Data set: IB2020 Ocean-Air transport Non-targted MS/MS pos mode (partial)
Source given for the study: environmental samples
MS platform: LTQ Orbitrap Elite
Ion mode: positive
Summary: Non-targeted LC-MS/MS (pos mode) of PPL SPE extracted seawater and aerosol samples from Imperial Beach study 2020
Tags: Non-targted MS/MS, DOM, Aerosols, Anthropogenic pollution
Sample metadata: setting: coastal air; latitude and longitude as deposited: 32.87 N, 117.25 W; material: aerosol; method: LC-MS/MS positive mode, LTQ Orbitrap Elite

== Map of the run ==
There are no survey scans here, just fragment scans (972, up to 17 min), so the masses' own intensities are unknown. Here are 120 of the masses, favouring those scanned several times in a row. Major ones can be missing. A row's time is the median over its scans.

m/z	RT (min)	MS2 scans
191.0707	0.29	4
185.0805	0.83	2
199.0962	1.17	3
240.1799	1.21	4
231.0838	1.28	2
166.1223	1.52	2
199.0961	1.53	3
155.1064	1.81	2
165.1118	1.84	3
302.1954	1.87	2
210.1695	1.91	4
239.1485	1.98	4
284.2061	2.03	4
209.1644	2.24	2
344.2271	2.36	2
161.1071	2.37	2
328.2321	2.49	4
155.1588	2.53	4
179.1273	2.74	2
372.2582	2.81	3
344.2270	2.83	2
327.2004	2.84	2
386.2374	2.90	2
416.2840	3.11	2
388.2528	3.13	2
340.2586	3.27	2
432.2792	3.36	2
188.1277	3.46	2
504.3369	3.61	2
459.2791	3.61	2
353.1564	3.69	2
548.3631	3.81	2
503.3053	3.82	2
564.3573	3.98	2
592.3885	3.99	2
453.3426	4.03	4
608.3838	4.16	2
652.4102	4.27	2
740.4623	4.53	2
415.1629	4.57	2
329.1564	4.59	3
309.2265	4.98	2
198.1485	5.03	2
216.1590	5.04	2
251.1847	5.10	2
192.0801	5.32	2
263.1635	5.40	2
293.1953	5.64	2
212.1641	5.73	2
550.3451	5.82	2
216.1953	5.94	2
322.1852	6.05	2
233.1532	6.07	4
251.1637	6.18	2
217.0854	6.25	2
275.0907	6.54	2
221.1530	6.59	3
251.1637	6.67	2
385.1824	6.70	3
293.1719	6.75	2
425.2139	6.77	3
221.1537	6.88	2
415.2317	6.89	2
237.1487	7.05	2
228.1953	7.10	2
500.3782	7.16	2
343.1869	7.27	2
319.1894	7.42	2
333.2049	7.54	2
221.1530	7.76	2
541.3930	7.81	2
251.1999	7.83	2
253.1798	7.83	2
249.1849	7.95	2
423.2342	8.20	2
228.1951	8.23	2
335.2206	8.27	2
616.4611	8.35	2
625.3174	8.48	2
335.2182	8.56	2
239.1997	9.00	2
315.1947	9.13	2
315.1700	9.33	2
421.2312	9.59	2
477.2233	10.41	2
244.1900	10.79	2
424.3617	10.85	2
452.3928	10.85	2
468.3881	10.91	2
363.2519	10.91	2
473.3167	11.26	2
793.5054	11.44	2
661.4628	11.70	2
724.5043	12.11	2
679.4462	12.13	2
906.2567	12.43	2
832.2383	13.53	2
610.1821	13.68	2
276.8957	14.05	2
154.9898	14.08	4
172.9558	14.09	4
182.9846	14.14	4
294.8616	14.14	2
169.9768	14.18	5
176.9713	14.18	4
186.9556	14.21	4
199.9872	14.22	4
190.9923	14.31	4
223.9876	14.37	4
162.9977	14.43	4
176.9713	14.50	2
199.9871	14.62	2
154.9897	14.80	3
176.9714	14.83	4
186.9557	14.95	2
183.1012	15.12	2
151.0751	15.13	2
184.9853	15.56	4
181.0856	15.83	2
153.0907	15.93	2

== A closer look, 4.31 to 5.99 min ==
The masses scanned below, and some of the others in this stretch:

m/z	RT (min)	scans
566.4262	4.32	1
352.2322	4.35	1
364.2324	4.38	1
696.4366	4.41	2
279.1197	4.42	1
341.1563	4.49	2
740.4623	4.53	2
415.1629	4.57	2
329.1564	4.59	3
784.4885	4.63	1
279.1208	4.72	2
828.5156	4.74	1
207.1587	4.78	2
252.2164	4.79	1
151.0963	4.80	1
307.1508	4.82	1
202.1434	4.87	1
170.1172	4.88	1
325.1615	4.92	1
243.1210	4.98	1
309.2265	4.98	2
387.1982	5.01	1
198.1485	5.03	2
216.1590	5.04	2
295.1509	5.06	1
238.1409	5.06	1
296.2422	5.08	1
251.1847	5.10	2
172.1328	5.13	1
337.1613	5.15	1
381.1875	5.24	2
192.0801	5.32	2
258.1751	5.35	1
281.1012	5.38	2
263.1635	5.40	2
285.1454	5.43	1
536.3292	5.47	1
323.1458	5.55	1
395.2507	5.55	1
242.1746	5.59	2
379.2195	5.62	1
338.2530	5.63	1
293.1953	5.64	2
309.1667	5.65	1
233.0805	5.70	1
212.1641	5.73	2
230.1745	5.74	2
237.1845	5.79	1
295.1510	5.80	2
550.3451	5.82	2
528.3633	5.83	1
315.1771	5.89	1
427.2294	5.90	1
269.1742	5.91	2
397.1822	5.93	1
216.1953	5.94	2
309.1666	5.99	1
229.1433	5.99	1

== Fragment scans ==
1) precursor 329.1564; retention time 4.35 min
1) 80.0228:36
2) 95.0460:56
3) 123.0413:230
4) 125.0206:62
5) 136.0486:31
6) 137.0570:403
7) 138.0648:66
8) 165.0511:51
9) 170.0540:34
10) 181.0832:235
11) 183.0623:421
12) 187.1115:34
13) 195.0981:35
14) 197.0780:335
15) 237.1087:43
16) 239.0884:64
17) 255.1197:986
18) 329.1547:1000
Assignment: C14H26NaO7+; most likely C14H26O7 as [M+Na]+. No structure assigned. This scan alone may not settle the call.
Assigned peaks: 329.1547 C14H26NaO7+ precursor; 255.1197 C11H20NaO5+ (loss of C3H6O2); 239.0884 C10H16NaO5+ (loss of C4H10O2); 237.1087 C11H18NaO4+ (loss of C3H8O3); 197.0780 C8H14NaO4+ (loss of C6H12O3); 183.0623 C7H12NaO4+ (loss of C7H14O3); 181.0832 C8H14NaO3+ (loss of C6H12O4); 165.0511 C7H10NaO3+ (loss of C7H16O4); 137.0570 C6H10NaO2+ (loss of C8H16O5); 125.0206 C4H6NaO3+; 123.0413 C5H8NaO2+; 95.0460 C4H8NaO+

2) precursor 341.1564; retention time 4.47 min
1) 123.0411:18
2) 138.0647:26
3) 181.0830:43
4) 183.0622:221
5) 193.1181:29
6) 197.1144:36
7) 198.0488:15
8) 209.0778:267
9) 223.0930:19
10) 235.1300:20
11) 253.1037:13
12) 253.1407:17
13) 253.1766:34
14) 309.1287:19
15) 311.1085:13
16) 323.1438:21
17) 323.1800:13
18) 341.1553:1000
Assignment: C15H26NaO7+; most likely C15H26O7 as [M+Na]+. No structure assigned.
Assigned peaks: 341.1553 C15H26NaO7+ precursor; 311.1085 C13H20NaO7+ (loss of C2H6); 309.1287 C14H22NaO6+ (loss of CH4O); 253.1766 C13H26NaO3+ (loss of C2O4); 253.1407 C12H22NaO4+ (loss of C3H4O3); 253.1037 C11H18NaO5+ (loss of C4H8O2); 235.1300 C12H20NaO3+ (loss of C3H6O4); 223.0930 C10H16NaO4+ (loss of C5H10O3); 209.0778 C9H14NaO4+ (loss of C6H12O3); 197.1144 C9H18NaO3+ (loss of C6H8O4); 183.0622 C7H12NaO4+ (loss of C8H14O3); 181.0830 C8H14NaO3+ (loss of C7H12O4); 123.0411 C5H8NaO2+

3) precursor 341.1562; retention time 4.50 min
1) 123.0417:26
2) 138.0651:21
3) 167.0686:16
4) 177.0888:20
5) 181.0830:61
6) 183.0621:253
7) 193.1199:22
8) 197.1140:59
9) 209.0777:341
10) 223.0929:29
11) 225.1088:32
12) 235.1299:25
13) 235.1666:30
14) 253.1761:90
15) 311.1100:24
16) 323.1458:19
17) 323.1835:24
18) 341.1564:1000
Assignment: C15H26NaO7+; most likely C15H26O7 as [M+Na]+. No structure assigned.
Assigned peaks: 341.1564 C15H26NaO7+ precursor; 323.1458 C15H24NaO6+ (loss of H2O); 311.1100 C13H20NaO7+ (loss of C2H6); 253.1761 C13H26NaO3+ (loss of C2O4); 235.1666 C13H24NaO2+ (loss of C2H2O5); 235.1299 C12H20NaO3+ (loss of C3H6O4); 225.1088 C10H18NaO4+ (loss of C5H8O3); 223.0929 C10H16NaO4+ (loss of C5H10O3); 209.0777 C9H14NaO4+ (loss of C6H12O3); 197.1140 C9H18NaO3+ (loss of C6H8O4); 193.1199 C10H18NaO2+ (loss of C5H8O5); 183.0621 C7H12NaO4+ (loss of C8H14O3); 181.0830 C8H14NaO3+ (loss of C7H12O4); 177.0888 C9H14NaO2+ (loss of C6H12O5); 123.0417 C5H8NaO2+

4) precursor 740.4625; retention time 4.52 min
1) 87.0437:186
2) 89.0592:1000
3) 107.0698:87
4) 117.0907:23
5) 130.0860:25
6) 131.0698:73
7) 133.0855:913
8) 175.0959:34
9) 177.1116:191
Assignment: Likely HO-PEG16-OH, OCCOCCOCCOCCOCCOCCOCCOCCOCCOCCOCCOCCOCCOCCOCCOCCO (C32H66O17, [M+NH4]+).
Assigned peaks: 177.1116 C8H17O4+ (*CCOCCOCCOCCO); 133.0855 C6H13O3+ (*CCOCCOCCO); 131.0698 C6H11O3+; 107.0698 C4H11O3+ (*OCCOCCO); 89.0592 C4H9O2+ (*CCOCCO); 87.0437 C4H7O2+
Structure candidates for C32H66O17 [M+NH4]+, most likely first: HO-PEG16-OH, OCCOCCOCCOCCOCCOCCOCCOCCOCCOCCOCCOCCOCCOCCOCCOCCO 0.84; other 0.16

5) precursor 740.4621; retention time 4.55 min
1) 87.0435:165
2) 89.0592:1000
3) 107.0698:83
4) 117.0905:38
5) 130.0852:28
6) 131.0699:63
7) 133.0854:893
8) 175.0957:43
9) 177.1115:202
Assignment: Likely HO-PEG16-OH, OCCOCCOCCOCCOCCOCCOCCOCCOCCOCCOCCOCCOCCOCCOCCOCCO (C32H66O17, [M+NH4]+). Likely class: Organooxygen compounds.
Assigned peaks: 177.1115 C8H17O4+ (*CCOCCOCCOCCO); 175.0957 C8H15O4+; 133.0854 C6H13O3+ (*CCOCCOCCO); 131.0699 C6H11O3+; 107.0698 C4H11O3+ (*OCCOCCO); 89.0592 C4H9O2+ (*CCOCCO); 87.0435 C4H7O2+
Structure candidates for C32H66O17 [M+NH4]+, most likely first: HO-PEG16-OH, OCCOCCOCCOCCOCCOCCOCCOCCOCCOCCOCCOCCOCCOCCOCCOCCO 0.83; other 0.17

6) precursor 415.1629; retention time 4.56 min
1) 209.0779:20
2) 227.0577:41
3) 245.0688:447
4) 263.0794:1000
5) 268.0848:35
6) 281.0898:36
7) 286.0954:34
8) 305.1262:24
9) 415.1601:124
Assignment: Likely metal adduct ion.

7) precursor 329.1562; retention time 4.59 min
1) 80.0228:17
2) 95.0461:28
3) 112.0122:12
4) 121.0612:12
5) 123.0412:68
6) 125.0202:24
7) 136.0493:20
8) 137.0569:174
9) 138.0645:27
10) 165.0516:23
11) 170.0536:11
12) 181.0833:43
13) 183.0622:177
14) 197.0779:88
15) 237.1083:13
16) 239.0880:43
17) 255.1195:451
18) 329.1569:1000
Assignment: Best ion formula, uncertain: C14H26NaO7+. This scan alone may not settle the call.
Assigned peaks: 329.1569 C14H26NaO7+ precursor; 255.1195 C11H20NaO5+ (loss of C3H6O2); 239.0880 C10H16NaO5+ (loss of C4H10O2); 197.0779 C8H14NaO4+ (loss of C6H12O3); 183.0622 C7H12NaO4+ (loss of C7H14O3); 181.0833 C8H14NaO3+ (loss of C6H12O4); 165.0516 C7H10NaO3+ (loss of C7H16O4); 137.0569 C6H10NaO2+ (loss of C8H16O5); 125.0202 C4H6NaO3+; 123.0412 C5H8NaO2+; 95.0461 C4H8NaO+

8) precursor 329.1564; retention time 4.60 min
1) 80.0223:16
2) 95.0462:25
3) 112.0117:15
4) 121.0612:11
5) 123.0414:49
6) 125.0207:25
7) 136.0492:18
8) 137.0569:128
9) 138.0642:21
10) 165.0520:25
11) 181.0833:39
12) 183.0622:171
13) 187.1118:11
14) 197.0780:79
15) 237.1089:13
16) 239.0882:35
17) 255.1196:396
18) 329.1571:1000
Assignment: Best ion formula, uncertain: C14H26NaO7+. This scan alone may not settle the call.
Assigned peaks: 329.1571 C14H26NaO7+ precursor; 255.1196 C11H20NaO5+ (loss of C3H6O2); 239.0882 C10H16NaO5+ (loss of C4H10O2); 197.0780 C8H14NaO4+ (loss of C6H12O3); 183.0622 C7H12NaO4+ (loss of C7H14O3); 181.0833 C8H14NaO3+ (loss of C6H12O4); 165.0520 C7H10NaO3+ (loss of C7H16O4); 137.0569 C6H10NaO2+ (loss of C8H16O5); 125.0207 C4H6NaO3+; 123.0414 C5H8NaO2+; 95.0462 C4H8NaO+

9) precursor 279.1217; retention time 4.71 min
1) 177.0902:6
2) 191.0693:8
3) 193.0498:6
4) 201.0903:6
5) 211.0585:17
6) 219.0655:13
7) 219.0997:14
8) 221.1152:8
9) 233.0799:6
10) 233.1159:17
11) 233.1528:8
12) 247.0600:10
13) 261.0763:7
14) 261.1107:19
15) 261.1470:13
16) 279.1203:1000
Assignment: Best ion formula, uncertain: C15H19O5+. This ion alone may not settle the call.
Assigned peaks: 279.1203 C15H19O5+ precursor; 261.1107 C15H17O4+ (loss of H2O); 233.1159 C14H17O3+ (loss of CH2O2); 233.0799 C13H13O4+ (loss of C2H6O); 211.0585 C10H11O5+ (loss of C5H8); 201.0903 C13H13O2+ (loss of C2H6O3); 193.0498 C10H9O4+ (loss of C5H10O); 191.0693 C11H11O3+ (loss of C4H8O2); 177.0902 C11H13O2+ (loss of C4H6O3)

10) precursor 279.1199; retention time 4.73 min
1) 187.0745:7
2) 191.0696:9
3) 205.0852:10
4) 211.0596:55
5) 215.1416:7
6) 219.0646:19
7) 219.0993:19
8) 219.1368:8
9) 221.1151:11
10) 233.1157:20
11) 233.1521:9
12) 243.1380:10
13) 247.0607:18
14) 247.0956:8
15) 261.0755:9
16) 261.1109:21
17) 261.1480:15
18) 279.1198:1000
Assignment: Neutral losses: C2H4O2 to 219.0993.

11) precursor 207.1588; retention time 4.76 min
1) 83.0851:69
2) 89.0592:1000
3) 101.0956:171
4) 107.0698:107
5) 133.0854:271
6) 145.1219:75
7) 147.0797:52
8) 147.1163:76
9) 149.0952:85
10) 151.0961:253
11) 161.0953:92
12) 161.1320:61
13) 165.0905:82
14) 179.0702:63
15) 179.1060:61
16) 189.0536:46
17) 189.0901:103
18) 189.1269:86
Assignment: Tentatively Triethylene glycol monobutyl ether, CCCCOCCOCCOCCO (C10H22O4, [M+H]+). Likely class: Organooxygen compounds.
Assigned peaks: 151.0961 C6H15O4+ (loss of C4H8); 145.1219 C8H17O2+ (loss of C2H6O2); 133.0854 C6H13O3+ (loss of C4H10O); 107.0698 C4H11O3+ (loss of C6H12O); 101.0956 C6H13O+ (loss of C4H10O3); 89.0592 C4H9O2+ (loss of C6H14O2); 83.0851 C6H11+
Structure candidates for C10H22O4 [M+H]+, most likely first: Triethylene glycol monobutyl ether, CCCCOCCOCCOCCO 0.64; other 0.36

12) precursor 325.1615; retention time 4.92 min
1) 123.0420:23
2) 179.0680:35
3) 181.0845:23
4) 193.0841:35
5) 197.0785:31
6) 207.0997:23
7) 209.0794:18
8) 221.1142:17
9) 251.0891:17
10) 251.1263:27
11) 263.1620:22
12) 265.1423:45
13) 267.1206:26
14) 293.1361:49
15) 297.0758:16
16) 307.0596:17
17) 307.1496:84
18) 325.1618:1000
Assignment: Best ion formula, uncertain: C15H26NaO6+.
Assigned peaks: 325.1618 C15H26NaO6+ precursor; 307.1496 C15H24NaO5+ (loss of H2O); 293.1361 C14H22NaO5+ (loss of CH4O); 265.1423 C15H21O4+; 251.1263 C14H19O4+; 251.0891 C11H16NaO5+ (loss of C4H10O); 221.1142 C11H18NaO3+ (loss of C4H8O3); 197.0785 C8H14NaO4+ (loss of C7H12O2); 181.0845 C10H13O3+; 179.0680 C8H12NaO3+ (loss of C7H14O3); 123.0420 C5H8NaO2+

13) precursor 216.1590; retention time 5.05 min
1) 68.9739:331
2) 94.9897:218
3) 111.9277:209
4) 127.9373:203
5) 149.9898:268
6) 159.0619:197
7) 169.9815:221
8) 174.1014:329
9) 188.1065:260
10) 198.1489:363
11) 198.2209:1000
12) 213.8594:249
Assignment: Best ion formula, uncertain: C11H22NO3+.

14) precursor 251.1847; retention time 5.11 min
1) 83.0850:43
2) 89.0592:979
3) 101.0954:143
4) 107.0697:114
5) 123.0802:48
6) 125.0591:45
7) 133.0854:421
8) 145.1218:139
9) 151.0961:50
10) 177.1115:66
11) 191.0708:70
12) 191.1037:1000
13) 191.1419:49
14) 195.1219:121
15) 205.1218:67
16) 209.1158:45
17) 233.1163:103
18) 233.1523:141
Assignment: Ion formula C12H27O5+; adduct and structure open.
Assigned peaks: 195.1219 C8H19O5+ (loss of C4H8); 177.1115 C8H17O4+ (loss of C4H10O); 151.0961 C6H15O4+ (loss of C6H12O); 145.1218 C8H17O2+ (loss of C4H10O3); 133.0854 C6H13O3+ (loss of C6H14O2); 125.0591 C7H9O2+; 123.0802 C8H11O+; 107.0697 C4H11O3+ (loss of C8H16O2); 101.0954 C6H13O+ (loss of C6H14O4); 89.0592 C4H9O2+ (loss of C8H18O3); 83.0850 C6H11+

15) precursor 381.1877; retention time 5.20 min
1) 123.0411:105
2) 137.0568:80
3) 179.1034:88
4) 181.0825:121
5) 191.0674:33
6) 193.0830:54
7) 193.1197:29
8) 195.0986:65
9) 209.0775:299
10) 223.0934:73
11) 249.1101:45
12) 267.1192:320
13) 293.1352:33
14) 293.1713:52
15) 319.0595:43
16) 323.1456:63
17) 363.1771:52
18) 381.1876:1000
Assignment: C18H30NaO7+; most likely C18H30O7 as [M+Na]+. No structure assigned.
Assigned peaks: 381.1876 C18H30NaO7+ precursor; 363.1771 C18H28NaO6+ (loss of H2O); 323.1456 C15H24NaO6+ (loss of C3H6O); 293.1713 C15H26NaO4+ (loss of C3H4O3); 293.1352 C14H22NaO5+ (loss of C4H8O2); 267.1192 C12H20NaO5+ (loss of C6H10O2); 223.0934 C10H16NaO4+ (loss of C8H14O3); 209.0775 C9H14NaO4+ (loss of C9H16O3); 195.0986 C9H16NaO3+ (loss of C9H14O4); 193.1197 C10H18NaO2+ (loss of C8H12O5); 193.0830 C9H14NaO3+ (loss of C9H16O4); 191.0674 C9H12NaO3+ (loss of C9H18O4); 181.0825 C8H14NaO3+; 179.1034 C9H16NaO2+; 137.0568 C6H10NaO2+; 123.0411 C5H8NaO2+

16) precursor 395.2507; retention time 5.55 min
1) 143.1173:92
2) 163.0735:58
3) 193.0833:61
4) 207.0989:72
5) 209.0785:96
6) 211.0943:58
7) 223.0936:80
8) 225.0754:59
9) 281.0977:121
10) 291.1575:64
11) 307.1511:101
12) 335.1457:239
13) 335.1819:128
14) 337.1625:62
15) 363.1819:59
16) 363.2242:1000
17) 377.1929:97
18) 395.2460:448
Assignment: Best ion formula, uncertain: C19H36N2NaO5+. Likely class: Carboxylic acids and derivatives.
Assigned peaks: 395.2460 C19H36N2NaO5+ precursor; 363.2242 C18H32N2NaO4+ (loss of CH4O); 335.1819 C17H28NaO5+ (loss of C2H8N2); 307.1511 C15H24NaO5+ (loss of C4H12N2); 223.0936 C10H16NaO4+ (loss of C9H20N2O); 211.0943 C9H16NaO4+ (loss of C10H20N2O); 209.0785 C9H14NaO4+ (loss of C10H22N2O); 207.0989 C10H16NaO3+ (loss of C9H20N2O2); 193.0833 C9H14NaO3+; 143.1173 C7H15N2O+

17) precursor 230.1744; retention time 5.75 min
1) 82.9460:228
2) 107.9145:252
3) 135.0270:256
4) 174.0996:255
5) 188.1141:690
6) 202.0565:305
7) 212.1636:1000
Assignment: Ion formula C12H24NO3+; adduct and structure open.

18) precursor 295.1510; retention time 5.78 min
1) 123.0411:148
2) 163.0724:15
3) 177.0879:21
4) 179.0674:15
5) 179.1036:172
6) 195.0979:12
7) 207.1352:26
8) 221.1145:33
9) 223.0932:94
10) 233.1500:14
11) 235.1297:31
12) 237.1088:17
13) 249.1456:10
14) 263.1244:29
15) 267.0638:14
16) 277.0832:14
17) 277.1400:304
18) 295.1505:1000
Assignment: Best ion formula, uncertain: C14H24NaO5+.
Assigned peaks: 295.1505 C14H24NaO5+ precursor; 277.1400 C14H22NaO4+ (loss of H2O); 263.1244 C13H20NaO4+ (loss of CH4O); 237.1088 C11H18NaO4+ (loss of C3H6O); 235.1297 C12H20NaO3+ (loss of C2H4O2); 233.1500 C13H22NaO2+ (loss of CH2O3); 223.0932 C10H16NaO4+ (loss of C4H8O); 221.1145 C11H18NaO3+ (loss of C3H6O2); 207.1352 C11H20NaO2+ (loss of C3H4O3); 195.0979 C9H16NaO3+ (loss of C5H8O2); 179.1036 C9H16NaO2+ (loss of C5H8O3); 179.0674 C8H12NaO3+ (loss of C6H12O2); 177.0879 C9H14NaO2+ (loss of C5H10O3); 163.0724 C8H12NaO2+ (loss of C6H12O3); 123.0411 C5H8NaO2+ (loss of C9H16O3)

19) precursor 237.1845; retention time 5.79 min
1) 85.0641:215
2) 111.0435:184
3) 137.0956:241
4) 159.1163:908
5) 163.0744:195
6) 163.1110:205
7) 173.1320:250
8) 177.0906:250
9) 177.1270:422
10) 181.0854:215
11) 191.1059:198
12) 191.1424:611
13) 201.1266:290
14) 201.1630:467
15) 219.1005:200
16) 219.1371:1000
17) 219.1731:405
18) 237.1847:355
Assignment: C15H25O2+; most likely C15H24O2 as [M+H]+. No structure assigned.
Assigned peaks: 237.1847 C15H25O2+ precursor; 219.1731 C15H23O+ (loss of H2O); 201.1630 C15H21+ (loss of 2 H2O); 191.1424 C13H19O+ (loss of C2H6O); 177.1270 C12H17O+ (loss of C3H8O); 173.1320 C13H17+; 163.1110 C11H15O+ (loss of C4H10O); 159.1163 C12H15+; 137.0956 C9H13O+ (loss of C6H12O); 111.0435 C6H7O2+ (loss of C9H18); 85.0641 C5H9O+ (loss of C10H16O)

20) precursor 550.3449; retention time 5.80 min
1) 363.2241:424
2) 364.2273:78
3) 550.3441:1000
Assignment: Best ion formula, uncertain: C27H49N3NaO7+.
Assigned peaks: 550.3441 C27H49N3NaO7+ precursor; 363.2241 C18H32N2NaO4+ (loss of C9H17NO3)

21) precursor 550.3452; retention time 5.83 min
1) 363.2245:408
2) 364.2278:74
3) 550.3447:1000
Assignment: Best ion formula, uncertain: C27H49N3NaO7+.
Assigned peaks: 550.3447 C27H49N3NaO7+ precursor; 363.2245 C18H32N2NaO4+ (loss of C9H17NO3)

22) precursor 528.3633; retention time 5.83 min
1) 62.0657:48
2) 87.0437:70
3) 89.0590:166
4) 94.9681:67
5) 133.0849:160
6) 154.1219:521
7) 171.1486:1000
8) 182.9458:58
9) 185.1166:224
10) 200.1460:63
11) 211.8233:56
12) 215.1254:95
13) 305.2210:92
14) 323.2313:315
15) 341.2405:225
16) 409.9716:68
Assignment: By mass alone: 171.1486 C9H19N2O+, 154.1219 C9H16NO+, 89.0590 C4H9O2+, 87.0437 C4H7O2+. Possible markers: 89.0590 (polyethylene glycol unit). Formula candidates: C27H50N3O7+, score 0.13.

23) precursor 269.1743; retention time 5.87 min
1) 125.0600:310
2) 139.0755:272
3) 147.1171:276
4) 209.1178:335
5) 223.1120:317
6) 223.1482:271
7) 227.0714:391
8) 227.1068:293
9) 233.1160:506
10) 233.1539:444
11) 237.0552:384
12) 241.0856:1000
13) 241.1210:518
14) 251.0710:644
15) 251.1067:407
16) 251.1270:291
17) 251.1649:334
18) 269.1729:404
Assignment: Best ion formula, uncertain: C15H25O4+.

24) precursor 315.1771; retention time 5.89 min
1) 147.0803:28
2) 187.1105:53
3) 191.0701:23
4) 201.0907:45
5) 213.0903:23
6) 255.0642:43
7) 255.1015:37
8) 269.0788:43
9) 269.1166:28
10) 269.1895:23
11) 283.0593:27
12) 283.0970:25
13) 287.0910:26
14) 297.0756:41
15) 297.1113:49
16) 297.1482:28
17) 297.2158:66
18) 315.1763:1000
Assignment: No confident match or formula.

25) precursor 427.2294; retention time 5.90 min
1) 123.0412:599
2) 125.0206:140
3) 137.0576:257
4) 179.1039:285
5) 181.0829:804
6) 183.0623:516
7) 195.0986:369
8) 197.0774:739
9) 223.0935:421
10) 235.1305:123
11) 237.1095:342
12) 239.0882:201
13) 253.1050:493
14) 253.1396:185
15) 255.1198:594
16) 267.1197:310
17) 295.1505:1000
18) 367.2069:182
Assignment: Neutral losses: C2H4O2 to 367.2069. Formula candidates: C20H36NaO8+, score 0.20.

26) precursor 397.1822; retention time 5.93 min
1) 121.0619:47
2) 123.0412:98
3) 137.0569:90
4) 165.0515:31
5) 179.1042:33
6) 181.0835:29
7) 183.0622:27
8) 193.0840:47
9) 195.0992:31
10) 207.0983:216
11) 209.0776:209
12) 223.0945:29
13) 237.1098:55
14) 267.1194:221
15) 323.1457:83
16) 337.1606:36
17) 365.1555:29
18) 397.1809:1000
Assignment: Best ion formula, uncertain: C18H30NaO8+. This scan alone may not settle the call.
Assigned peaks: 397.1809 C18H30NaO8+ precursor; 365.1555 C17H26NaO7+ (loss of CH4O); 337.1606 C16H26NaO6+ (loss of C2H4O2); 323.1457 C15H24NaO6+ (loss of C3H6O2); 267.1194 C12H20NaO5+ (loss of C6H10O3); 237.1098 C11H18NaO4+ (loss of C7H12O4); 209.0776 C9H14NaO4+ (loss of C9H16O4); 207.0983 C10H16NaO3+ (loss of C8H14O5); 195.0992 C9H16NaO3+; 183.0622 C7H12NaO4+; 181.0835 C8H14NaO3+; 179.1042 C9H16NaO2+; 165.0515 C7H10NaO3+; 137.0569 C6H10NaO2+; 123.0412 C5H8NaO2+; 121.0619 C6H10NaO+

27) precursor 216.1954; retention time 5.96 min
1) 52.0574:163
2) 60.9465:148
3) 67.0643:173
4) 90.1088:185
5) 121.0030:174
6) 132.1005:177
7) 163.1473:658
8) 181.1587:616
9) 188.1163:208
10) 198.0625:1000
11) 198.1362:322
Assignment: Ion formula C12H26NO2+; adduct and structure open.

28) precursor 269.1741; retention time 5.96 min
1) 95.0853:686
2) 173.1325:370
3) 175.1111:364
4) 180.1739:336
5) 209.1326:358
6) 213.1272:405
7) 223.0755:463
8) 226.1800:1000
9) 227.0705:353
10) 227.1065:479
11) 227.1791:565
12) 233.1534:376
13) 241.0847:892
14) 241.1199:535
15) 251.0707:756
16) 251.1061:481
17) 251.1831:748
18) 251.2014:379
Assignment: Best ion formula, uncertain: C15H25O4+. This scan alone may not settle the call.

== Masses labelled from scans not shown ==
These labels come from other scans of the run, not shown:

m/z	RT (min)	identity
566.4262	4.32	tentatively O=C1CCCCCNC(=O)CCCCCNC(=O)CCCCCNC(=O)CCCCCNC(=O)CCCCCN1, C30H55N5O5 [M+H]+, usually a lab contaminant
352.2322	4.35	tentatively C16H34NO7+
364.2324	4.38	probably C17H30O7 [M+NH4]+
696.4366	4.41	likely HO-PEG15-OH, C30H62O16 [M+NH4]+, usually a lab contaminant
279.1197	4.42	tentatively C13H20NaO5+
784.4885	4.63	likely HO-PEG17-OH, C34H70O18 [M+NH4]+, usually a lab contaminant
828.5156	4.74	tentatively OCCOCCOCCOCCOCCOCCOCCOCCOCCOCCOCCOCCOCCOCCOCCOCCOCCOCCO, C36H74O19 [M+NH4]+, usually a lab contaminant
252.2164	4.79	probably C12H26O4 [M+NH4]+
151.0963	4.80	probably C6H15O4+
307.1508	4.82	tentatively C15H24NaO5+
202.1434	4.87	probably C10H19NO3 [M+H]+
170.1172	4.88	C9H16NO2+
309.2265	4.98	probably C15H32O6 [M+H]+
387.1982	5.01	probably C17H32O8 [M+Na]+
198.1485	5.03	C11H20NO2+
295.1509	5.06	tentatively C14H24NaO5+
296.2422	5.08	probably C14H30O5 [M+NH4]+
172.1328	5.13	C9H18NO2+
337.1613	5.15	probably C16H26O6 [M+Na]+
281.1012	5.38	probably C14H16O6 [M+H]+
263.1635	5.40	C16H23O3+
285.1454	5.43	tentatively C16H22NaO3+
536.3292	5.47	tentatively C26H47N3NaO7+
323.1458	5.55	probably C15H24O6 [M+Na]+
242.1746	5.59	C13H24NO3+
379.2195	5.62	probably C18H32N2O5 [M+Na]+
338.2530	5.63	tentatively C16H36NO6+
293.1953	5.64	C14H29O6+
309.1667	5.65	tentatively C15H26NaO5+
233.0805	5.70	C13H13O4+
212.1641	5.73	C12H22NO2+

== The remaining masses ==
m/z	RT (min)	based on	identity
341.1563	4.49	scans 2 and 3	probably C15H26O7 [M+Na]+
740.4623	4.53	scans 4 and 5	likely HO-PEG16-OH, C32H66O17 [M+NH4]+, usually a lab contaminant
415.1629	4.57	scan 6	probably a metal adduct ion
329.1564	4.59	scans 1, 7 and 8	probably C14H26O7 [M+Na]+
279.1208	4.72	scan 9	tentatively C15H19O5+
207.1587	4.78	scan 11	tentatively Triethylene glycol monobutyl ether, C10H22O4 [M+H]+, usually a lab contaminant
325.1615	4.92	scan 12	tentatively C15H26NaO6+
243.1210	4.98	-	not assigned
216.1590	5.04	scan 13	tentatively C11H22NO3+
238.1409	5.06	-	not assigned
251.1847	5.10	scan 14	C12H27O5+
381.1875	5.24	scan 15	probably C18H30O7 [M+Na]+
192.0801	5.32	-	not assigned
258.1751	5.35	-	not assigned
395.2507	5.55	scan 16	tentatively C19H36N2NaO5+
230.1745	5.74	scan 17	probably C12H24NO3+
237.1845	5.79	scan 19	probably C15H24O2 [M+H]+
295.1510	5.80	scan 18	tentatively C14H24NaO5+
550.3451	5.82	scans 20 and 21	tentatively C27H49N3NaO7+
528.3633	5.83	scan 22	not assigned
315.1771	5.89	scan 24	not assigned
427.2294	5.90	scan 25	not assigned
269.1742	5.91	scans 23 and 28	tentatively C15H25O4+
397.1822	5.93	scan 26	tentatively C18H30NaO8+
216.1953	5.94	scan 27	probably C12H26NO2+
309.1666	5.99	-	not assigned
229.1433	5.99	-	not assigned